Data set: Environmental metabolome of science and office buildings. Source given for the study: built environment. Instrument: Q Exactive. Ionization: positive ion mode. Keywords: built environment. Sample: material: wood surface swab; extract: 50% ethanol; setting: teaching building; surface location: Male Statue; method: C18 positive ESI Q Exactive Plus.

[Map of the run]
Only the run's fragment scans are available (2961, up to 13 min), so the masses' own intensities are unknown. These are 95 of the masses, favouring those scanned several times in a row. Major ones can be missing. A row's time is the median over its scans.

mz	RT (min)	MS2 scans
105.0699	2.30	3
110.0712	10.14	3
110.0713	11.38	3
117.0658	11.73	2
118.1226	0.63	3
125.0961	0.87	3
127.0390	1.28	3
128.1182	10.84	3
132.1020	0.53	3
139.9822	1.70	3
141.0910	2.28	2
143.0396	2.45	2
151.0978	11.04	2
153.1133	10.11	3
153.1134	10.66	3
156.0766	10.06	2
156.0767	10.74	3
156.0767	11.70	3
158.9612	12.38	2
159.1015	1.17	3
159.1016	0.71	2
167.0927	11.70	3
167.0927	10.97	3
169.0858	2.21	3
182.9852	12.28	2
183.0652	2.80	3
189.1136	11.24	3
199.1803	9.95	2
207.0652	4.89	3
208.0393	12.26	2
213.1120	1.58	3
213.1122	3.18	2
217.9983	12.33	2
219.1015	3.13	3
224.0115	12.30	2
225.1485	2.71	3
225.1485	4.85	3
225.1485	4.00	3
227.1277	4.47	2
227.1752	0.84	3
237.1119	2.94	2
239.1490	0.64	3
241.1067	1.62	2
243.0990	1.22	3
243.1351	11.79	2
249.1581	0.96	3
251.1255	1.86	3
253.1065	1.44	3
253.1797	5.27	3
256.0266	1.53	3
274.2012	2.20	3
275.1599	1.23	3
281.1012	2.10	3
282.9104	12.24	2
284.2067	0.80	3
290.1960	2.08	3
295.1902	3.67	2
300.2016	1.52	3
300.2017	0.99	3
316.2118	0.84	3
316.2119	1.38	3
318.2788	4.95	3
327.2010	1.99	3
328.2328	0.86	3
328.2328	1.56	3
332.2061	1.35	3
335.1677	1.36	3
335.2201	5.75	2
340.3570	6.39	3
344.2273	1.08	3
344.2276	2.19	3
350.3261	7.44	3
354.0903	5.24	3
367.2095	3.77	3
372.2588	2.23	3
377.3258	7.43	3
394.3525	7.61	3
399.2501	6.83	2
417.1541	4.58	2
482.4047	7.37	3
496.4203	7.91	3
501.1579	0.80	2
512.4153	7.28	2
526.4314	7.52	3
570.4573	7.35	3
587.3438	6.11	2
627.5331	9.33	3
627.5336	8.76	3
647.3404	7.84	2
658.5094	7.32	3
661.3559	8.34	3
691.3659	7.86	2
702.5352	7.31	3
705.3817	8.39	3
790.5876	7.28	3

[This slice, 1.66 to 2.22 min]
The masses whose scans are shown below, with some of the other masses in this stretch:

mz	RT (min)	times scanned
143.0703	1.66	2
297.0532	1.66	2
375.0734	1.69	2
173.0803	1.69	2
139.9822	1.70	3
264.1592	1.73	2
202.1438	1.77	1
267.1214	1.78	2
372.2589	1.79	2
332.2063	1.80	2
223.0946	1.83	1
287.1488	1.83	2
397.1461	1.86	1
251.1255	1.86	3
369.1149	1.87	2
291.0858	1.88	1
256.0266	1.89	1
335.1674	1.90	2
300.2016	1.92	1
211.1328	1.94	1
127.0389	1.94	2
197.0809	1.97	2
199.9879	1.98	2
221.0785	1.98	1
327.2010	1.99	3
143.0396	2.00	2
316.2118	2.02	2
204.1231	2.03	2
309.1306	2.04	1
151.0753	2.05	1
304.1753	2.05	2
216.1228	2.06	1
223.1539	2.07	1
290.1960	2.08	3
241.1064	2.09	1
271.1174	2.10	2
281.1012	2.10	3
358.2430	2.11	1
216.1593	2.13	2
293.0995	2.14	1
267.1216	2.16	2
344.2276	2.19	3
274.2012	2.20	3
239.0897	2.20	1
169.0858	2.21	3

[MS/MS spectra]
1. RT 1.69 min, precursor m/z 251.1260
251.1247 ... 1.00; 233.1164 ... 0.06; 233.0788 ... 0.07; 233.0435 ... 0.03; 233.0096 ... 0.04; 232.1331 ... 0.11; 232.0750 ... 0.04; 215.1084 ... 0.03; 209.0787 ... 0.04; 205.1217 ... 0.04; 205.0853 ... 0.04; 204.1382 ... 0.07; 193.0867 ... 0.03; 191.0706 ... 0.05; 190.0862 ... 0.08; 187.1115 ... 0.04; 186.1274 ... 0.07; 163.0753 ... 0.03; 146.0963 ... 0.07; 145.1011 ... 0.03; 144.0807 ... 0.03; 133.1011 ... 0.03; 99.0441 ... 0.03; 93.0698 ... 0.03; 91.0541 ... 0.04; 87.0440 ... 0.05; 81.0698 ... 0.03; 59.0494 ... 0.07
Best ion formula, uncertain: C12H20NaO4+. A better scan would help confirm this.

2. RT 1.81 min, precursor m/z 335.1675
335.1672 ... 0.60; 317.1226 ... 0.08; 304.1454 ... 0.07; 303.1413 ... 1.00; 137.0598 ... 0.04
Precursor loses CH4O to 303.1413. Formula candidates: C19H27O3S+ 0.25. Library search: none.

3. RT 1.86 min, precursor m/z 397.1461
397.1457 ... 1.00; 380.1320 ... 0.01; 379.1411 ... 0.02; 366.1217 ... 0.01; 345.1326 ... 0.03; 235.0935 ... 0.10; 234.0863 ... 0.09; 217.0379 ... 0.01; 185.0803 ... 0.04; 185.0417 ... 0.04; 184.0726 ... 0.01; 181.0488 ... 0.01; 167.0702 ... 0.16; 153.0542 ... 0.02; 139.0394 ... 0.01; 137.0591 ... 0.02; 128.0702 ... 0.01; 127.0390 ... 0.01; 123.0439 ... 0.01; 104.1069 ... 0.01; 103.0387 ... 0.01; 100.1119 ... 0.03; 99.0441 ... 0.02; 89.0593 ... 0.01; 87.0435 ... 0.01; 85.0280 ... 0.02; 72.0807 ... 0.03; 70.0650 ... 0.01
Ion C17H26NaO9+, likely [M+Na]+ of C17H26O9; structure open.
Possible structures for C17H26O9 [M+Na]+ (probability): Dihydrosyringin, COc1cc(CCCO)cc(OC)c1OC1OC(CO)C(O)C(O)C1O, p=25%; not listed, p=75%
Peak assignments: 85.0280 = C4H5O2+; 87.0435 = C4H7O2+; 89.0593 = C4H9O2+; 99.0441 = C5H7O2+; 103.0387 = C4H7O3+; 123.0439 = C7H7O2+; 127.0390 = C6H7O3+; 137.0591 = C8H9O2+; 139.0394 = C7H7O3+; 153.0542 = C8H9O3+; 167.0702 = C9H11O3+; 181.0488 = C9H9O4+; 185.0417 = C6H10NaO5+; 185.0803 = C9H13O4+; 234.0863 = C11H15NaO4+•; 235.0935 = C11H16NaO4+; 397.1457 = C17H26NaO9+ precursor

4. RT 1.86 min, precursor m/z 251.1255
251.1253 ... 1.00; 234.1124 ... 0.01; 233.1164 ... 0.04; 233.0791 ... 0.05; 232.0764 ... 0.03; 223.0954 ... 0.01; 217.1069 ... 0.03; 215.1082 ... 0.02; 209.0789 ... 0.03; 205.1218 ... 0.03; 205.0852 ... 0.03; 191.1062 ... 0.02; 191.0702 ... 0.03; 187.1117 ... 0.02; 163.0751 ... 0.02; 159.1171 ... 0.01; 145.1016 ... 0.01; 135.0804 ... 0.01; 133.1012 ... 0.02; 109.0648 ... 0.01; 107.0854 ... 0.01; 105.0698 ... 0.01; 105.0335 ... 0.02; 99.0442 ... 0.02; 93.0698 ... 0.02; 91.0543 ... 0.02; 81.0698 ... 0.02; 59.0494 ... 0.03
Ion C12H20NaO4+, likely [M+Na]+ of C12H20O4; structure open. A better scan would help confirm this.
Peak assignments: 59.0494 = C3H7O+; 81.0698 = C6H9+; 91.0543 = C7H7+; 93.0698 = C7H9+; 99.0442 = C5H7O2+; 105.0335 = C7H5O+; 105.0698 = C8H9+; 107.0854 = C8H11+; 109.0648 = C7H9O+; 133.1012 = C10H13+; 135.0804 = C9H11O+; 145.1016 = C11H13+; 159.1171 = C12H15+; 163.0751 = C10H11O2+; 191.1062 = C12H15O2+; 209.0789 = C9H14NaO4+ (loss of C3H6); 251.1253 = C12H20NaO4+ precursor

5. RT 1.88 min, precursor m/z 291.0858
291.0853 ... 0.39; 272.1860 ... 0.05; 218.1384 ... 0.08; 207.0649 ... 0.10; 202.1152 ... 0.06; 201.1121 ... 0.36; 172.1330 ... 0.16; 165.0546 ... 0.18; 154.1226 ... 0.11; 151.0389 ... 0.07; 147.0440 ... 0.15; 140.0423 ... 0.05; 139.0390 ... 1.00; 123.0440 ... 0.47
[M+H]+ of C15H14O6, probably epicatechin, Oc1cc(O)c2c(c1)OC(c1ccc(O)c(O)c1)C(O)C2. Class: Flavonoids.
Possible structures for C15H14O6 [M+H]+ (probability): epicatechin, Oc1cc(O)c2c(c1)OC(c1ccc(O)c(O)c1)C(O)C2, p=80%; not listed, p=20%
Peak assignments: 123.0440 = C7H7O2+; 139.0390 = C7H7O3+; 147.0440 = C9H7O2+; 151.0389 = C8H7O3+; 165.0546 = C9H9O3+; 207.0649 = C11H11O4+ (loss of C4H4O2); 291.0853 = C15H15O6+ precursor

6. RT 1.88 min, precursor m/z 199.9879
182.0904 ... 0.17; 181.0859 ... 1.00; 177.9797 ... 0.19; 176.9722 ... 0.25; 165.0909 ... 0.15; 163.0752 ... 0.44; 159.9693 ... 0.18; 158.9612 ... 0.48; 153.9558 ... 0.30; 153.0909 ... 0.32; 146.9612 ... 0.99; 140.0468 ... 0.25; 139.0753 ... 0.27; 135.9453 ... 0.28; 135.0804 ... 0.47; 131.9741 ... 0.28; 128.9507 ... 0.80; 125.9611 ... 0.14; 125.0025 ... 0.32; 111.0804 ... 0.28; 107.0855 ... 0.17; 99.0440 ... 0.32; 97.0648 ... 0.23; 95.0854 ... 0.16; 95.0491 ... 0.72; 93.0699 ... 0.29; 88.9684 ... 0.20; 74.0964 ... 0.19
Reads as iron adduct ion (FeC5H8N2O3+).

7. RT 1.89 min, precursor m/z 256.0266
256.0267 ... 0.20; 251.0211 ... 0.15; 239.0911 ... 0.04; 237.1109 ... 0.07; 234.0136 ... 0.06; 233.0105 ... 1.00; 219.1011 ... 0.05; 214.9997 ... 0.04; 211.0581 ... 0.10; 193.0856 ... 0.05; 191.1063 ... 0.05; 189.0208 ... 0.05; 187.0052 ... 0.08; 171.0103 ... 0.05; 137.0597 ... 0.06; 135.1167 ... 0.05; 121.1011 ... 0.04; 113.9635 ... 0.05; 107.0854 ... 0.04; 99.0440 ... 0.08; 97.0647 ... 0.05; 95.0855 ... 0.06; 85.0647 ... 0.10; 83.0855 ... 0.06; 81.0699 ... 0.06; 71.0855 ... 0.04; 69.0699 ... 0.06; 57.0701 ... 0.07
Reads as iron adduct ion (FeC9H14NO4+). A better scan would help confirm this.

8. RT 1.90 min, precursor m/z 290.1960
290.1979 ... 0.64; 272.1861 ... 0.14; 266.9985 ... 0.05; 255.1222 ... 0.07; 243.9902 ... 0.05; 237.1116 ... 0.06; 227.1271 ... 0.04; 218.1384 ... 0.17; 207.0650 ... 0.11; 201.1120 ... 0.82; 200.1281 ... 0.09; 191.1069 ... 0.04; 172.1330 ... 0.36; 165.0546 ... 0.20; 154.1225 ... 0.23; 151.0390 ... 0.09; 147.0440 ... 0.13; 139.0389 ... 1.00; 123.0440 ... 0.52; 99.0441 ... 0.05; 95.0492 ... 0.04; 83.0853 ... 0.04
Precursor loses H2O to 272.1861. Fragments with one fitting formula: 172.1330 C9H18NO2+, 154.1225 C9H16NO+, 99.0441 C5H7O2+. Formula: undetermined. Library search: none.

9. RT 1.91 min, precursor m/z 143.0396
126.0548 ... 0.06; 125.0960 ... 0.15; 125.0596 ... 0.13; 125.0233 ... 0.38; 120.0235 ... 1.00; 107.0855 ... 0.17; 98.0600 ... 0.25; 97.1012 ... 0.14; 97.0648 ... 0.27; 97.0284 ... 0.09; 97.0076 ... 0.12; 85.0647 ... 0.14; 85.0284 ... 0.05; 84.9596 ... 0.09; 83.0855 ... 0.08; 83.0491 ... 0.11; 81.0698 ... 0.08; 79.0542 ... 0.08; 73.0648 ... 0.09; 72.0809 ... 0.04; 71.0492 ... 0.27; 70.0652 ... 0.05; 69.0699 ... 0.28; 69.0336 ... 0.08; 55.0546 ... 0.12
Fragments with one fitting formula: 98.0600 C5H8NO+, 97.0648 C6H9O+, 83.0491 C5H7O+, 81.0698 C6H9+, 79.0542 C6H7+, 71.0492 C4H7O+, 69.0699 C5H9+, 69.0336 C4H5O+. Formula: undetermined. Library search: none.

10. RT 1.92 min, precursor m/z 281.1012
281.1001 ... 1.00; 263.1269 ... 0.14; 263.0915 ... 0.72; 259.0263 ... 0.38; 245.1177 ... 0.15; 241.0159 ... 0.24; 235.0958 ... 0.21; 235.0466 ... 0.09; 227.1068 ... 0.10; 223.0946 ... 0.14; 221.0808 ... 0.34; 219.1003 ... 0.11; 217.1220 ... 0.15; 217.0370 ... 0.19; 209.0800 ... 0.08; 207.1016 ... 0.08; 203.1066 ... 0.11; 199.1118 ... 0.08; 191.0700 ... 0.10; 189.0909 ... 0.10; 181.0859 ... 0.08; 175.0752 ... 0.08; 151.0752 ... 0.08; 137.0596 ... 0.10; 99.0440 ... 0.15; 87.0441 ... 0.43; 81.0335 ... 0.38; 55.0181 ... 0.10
Precursor loses H2O to 263.0915, CH2O2 to 235.0958, C2H4O2 to 221.0808, C2H2O3 to 207.1016. Formula candidates: C14H17O6+ 0.88. Top candidate: [M+H]+ of C14H16O6. If C14H17O6+: fragments: 263.0915 C14H15O5+, 235.0958 C13H15O4+, 221.0808 C12H13O4+, 209.0800 C11H13O4+, 207.1016 C12H15O3+, 203.1066 C13H15O2+, 191.0700 C11H11O3+, 189.0909 C12H13O2+, 181.0859 C10H13O3+, 175.0752 C11H11O2+, 151.0752 C9H11O2+, 137.0596 C8H9O2+, 99.0440 C5H7O2+, 87.0441 C4H7O2+, 81.0335 C5H5O+, 55.0181 C3H3O+. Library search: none.

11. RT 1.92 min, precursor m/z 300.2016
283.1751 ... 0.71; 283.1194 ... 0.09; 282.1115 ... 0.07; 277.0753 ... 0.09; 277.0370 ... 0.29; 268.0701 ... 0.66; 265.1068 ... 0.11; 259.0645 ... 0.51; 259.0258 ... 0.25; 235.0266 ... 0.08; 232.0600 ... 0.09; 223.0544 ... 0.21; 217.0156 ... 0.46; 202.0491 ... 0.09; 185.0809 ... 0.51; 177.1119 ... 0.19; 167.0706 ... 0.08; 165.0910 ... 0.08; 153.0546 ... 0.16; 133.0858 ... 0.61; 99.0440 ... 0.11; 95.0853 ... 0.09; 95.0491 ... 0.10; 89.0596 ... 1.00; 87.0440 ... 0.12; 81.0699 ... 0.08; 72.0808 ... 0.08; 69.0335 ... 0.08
[M+NH4]+ of C12H26O7; best candidate, uncertain: Hexaethylene glycol, OCCOCCOCCOCCOCCOCCO.

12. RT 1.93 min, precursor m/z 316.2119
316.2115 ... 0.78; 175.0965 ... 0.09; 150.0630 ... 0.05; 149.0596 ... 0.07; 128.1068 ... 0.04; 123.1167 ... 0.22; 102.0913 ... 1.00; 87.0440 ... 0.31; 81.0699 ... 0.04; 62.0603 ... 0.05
Ion C16H30NO5+, likely [M+H]+ of C16H29NO5; structure open.
Possible structures for C16H29NO5 [M+H]+ (probability): CC1(C)CC(OC(=O)CCCC(=O)O)CC(C)(C)N1CCO (in silico), p=13%; COC(=O)CCC(=O)OCCN1C(C)(C)CC(O)CC1(C)C, p=3%; not listed, p=84%
Peak assignments: 62.0603 = C2H8NO+; 81.0699 = C6H9+; 87.0440 = C4H7O2+; 102.0913 = C5H12NO+; 123.1167 = C9H15+; 128.1068 = C7H14NO+; 149.0596 = C9H9O2+; 175.0965 = C8H15O4+; 316.2115 = C16H30NO5+ precursor

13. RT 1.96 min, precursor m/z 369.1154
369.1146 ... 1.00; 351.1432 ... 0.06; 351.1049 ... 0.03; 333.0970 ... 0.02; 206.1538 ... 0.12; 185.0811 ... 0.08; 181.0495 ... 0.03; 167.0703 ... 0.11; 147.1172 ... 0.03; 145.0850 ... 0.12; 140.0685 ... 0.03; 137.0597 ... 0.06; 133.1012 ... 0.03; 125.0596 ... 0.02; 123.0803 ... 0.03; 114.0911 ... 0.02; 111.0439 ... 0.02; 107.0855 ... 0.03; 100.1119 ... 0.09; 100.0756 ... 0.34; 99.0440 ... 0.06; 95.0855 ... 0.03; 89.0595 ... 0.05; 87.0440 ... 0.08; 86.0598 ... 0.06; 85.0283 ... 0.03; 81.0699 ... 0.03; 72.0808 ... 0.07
Best ion formula, uncertain: C15H22NaO9+. A better scan would help confirm this.

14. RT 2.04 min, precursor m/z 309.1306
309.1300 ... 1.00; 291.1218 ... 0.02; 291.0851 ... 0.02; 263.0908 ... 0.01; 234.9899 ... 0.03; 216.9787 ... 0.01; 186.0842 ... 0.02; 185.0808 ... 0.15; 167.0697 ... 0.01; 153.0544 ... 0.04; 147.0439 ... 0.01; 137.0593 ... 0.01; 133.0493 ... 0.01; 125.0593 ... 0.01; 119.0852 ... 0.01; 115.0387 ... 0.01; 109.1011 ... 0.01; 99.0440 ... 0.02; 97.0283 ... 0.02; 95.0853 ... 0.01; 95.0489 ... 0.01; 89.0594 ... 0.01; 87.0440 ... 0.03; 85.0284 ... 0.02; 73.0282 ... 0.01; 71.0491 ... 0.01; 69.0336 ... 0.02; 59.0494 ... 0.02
Best ion formula, uncertain: C14H22NaO6+.
Peak assignments: 59.0494 = C3H7O+; 69.0336 = C4H5O+; 71.0491 = C4H7O+; 73.0282 = C3H5O2+; 85.0284 = C4H5O2+; 87.0440 = C4H7O2+; 89.0594 = C4H9O2+; 95.0489 = C6H7O+; 95.0853 = C7H11+; 97.0283 = C5H5O2+; 99.0440 = C5H7O2+; 109.1011 = C8H13+; 115.0387 = C5H7O3+; 119.0852 = C9H11+; 125.0593 = C7H9O2+; 133.0493 = C5H9O4+; 137.0593 = C8H9O2+; 147.0439 = C9H7O2+; 153.0544 = C8H9O3+; 167.0697 = C9H11O3+; 185.0808 = C9H13O4+; 309.1300 = C14H22NaO6+ precursor

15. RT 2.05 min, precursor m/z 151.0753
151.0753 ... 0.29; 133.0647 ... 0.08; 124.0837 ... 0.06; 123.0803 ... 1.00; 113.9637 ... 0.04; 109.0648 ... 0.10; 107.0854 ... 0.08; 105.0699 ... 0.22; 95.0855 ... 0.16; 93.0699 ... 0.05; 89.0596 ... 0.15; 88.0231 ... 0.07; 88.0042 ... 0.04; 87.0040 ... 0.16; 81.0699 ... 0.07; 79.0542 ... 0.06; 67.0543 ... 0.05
Composition C9H11O2+; not identified further.
Peak assignments: 67.0543 = C5H7+ (loss of C4H4O2); 79.0542 = C6H7+ (loss of C3H4O2); 81.0699 = C6H9+ (loss of C3H2O2); 93.0699 = C7H9+ (loss of C2H2O2); 95.0855 = C7H11+ (loss of C2O2); 105.0699 = C8H9+ (loss of CH2O2); 107.0854 = C8H11+ (loss of CO2); 109.0648 = C7H9O+ (loss of C2H2O); 123.0803 = C8H11O+ (loss of CO); 133.0647 = C9H9O+ (loss of H2O); 151.0753 = C9H11O2+ precursor

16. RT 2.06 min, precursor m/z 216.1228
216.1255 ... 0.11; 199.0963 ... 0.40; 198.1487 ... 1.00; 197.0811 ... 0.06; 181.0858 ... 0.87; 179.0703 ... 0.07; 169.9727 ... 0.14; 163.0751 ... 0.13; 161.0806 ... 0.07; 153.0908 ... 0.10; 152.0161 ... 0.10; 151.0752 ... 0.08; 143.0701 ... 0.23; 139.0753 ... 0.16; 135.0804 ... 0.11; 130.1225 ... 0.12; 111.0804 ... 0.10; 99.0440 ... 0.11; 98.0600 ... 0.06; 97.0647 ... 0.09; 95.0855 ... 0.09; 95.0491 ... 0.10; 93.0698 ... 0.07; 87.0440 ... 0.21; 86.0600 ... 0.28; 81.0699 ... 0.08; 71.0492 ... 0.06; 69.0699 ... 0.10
Composition C10H18NO4+; not identified further.
Peak assignments: 69.0699 = C5H9+; 71.0492 = C4H7O+; 81.0699 = C6H9+; 87.0440 = C4H7O2+; 93.0698 = C7H9+; 95.0491 = C6H7O+; 95.0855 = C7H11+; 97.0647 = C6H9O+; 99.0440 = C5H7O2+; 111.0804 = C7H11O+; 135.0804 = C9H11O+; 139.0753 = C8H11O2+ (loss of C2H7NO2); 143.0701 = C7H11O3+ (loss of C3H7NO); 151.0752 = C9H11O2+; 153.0908 = C9H13O2+ (loss of CH5NO2); 161.0806 = C7H13O4+ (loss of C3H5N); 163.0751 = C10H11O2+ (loss of 2 H2O + NH3); 181.0858 = C10H13O3+ (loss of H2O + NH3); 199.0963 = C10H15O4+ (loss of NH3); 216.1255 = C10H18NO4+ precursor

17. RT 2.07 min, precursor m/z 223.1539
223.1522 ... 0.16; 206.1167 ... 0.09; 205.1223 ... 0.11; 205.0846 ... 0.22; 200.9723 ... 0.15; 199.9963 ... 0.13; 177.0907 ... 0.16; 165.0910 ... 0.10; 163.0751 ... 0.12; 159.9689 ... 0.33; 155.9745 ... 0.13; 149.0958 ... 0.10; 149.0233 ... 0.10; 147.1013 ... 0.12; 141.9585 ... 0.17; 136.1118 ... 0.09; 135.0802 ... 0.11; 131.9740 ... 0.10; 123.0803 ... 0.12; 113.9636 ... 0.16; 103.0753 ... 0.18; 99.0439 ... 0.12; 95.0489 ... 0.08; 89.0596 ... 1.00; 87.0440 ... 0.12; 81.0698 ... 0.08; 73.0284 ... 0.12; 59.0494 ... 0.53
Ion C10H23O5+, likely [M+H]+ of C10H22O5; structure open. Class: Organooxygen compounds.
Peak assignments: 59.0494 = C3H7O+; 73.0284 = C3H5O2+; 81.0698 = C6H9+; 87.0440 = C4H7O2+; 89.0596 = C4H9O2+; 95.0489 = C6H7O+; 99.0439 = C5H7O2+; 103.0753 = C5H11O2+; 123.0803 = C8H11O+; 135.0802 = C9H11O+; 147.1013 = C7H15O3+ (loss of C3H8O2); 223.1522 = C10H23O5+ precursor

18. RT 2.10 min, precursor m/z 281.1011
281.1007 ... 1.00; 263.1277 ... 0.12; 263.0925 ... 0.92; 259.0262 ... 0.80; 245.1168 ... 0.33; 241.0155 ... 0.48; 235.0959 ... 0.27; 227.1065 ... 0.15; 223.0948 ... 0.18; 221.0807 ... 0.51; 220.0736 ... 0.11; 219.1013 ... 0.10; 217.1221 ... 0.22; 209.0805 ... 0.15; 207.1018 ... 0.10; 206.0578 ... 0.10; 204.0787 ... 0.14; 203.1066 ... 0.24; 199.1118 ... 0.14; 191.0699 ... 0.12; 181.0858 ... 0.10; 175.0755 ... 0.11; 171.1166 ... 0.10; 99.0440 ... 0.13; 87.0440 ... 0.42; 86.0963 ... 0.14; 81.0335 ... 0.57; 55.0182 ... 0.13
Precursor loses CH2O2 to 235.0959, C2H4O2 to 221.0807, C2H2O3 to 207.1018. Fragments with one fitting formula: 99.0440 C5H7O2+, 87.0440 C4H7O2+, 86.0963 C5H12N+, 81.0335 C5H5O+, 55.0182 C3H3O+. Often a marker: 86.0963 (leucine or isoleucine immonium); isomers are possible. Formula: undetermined. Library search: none.

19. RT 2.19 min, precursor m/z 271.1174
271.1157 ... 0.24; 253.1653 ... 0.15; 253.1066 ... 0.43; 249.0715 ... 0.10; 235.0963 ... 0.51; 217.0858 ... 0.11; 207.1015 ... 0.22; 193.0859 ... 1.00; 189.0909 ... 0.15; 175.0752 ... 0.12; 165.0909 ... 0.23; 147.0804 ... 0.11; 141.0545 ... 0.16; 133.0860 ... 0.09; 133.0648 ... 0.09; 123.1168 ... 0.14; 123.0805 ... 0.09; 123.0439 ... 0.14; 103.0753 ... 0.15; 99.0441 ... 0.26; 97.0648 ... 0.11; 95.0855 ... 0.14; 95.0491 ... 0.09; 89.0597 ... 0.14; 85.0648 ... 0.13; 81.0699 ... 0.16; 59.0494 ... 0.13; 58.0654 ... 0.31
Ion C13H19O6+, likely [M+H]+ of C13H18O6; structure open.
Peak assignments: 59.0494 = C3H7O+; 81.0699 = C6H9+; 85.0648 = C5H9O+; 89.0597 = C4H9O2+; 95.0491 = C6H7O+; 95.0855 = C7H11+; 97.0648 = C6H9O+; 99.0441 = C5H7O2+; 103.0753 = C5H11O2+; 123.0439 = C7H7O2+; 123.0805 = C8H11O+; 123.1168 = C9H15+; 133.0648 = C9H9O+; 133.0860 = C6H13O3+; 141.0545 = C7H9O3+; 147.0804 = C10H11O+; 165.0909 = C10H13O2+; 175.0752 = C11H11O2+; 189.0909 = C12H13O2+; 193.0859 = C11H13O3+ (loss of C2H6O3); 207.1015 = C12H15O3+ (loss of CH2O2 + H2O); 217.0858 = C13H13O3+ (loss of 3 H2O); 235.0963 = C13H15O4+ (loss of 2 H2O); 253.1066 = C13H17O5+ (loss of H2O); 271.1157 = C13H19O6+ precursor

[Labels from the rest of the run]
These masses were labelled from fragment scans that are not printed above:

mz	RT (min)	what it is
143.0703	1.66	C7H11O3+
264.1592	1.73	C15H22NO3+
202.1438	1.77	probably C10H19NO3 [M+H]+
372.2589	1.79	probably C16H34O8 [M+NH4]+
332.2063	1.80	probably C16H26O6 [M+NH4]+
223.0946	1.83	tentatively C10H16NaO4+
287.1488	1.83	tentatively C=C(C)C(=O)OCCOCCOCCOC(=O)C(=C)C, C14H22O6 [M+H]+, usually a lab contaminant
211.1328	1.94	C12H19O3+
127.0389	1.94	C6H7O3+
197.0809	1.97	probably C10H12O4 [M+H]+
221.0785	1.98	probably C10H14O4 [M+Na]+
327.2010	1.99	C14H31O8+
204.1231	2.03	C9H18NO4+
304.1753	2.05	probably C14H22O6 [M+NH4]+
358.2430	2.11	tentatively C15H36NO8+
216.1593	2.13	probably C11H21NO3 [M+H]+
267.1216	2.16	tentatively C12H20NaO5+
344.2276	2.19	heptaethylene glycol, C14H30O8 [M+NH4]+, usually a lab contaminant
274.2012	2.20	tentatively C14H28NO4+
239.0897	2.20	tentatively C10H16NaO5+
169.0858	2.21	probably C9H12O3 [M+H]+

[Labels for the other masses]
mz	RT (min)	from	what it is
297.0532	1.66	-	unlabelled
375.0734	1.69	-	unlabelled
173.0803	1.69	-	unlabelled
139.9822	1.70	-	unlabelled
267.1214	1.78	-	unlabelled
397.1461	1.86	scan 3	probably C17H26O9 [M+Na]+
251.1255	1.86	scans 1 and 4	probably C12H20O4 [M+Na]+
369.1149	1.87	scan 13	tentatively C15H22NaO9+
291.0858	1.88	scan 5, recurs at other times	likely epicatechin, C15H14O6 [M+H]+ (perhaps background, or a peak's tail)
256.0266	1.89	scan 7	probably an iron adduct ion
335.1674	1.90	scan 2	unlabelled
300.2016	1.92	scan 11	tentatively Hexaethylene glycol, C12H26O7 [M+NH4]+, usually a lab contaminant
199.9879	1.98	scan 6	probably an iron adduct ion
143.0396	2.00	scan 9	unlabelled
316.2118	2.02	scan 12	probably C16H29NO5 [M+H]+
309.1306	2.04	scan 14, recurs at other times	tentatively C14H22NaO6+ (perhaps background, or a peak's tail)
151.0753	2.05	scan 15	C9H11O2+
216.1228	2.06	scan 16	C10H18NO4+
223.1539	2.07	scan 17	probably C10H22O5 [M+H]+
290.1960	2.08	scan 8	unlabelled
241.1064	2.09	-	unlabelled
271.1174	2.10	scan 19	probably C13H18O6 [M+H]+
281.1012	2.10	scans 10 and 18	unlabelled
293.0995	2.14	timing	probably [M+Na]+ of the molecule that gives 271.1174 (C13H18O6)

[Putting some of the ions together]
- At 2.10 min, 2 masses probably come from one molecule, C13H18O6: 271.1174 [M+H]+ and 293.0995 [M+Na]+.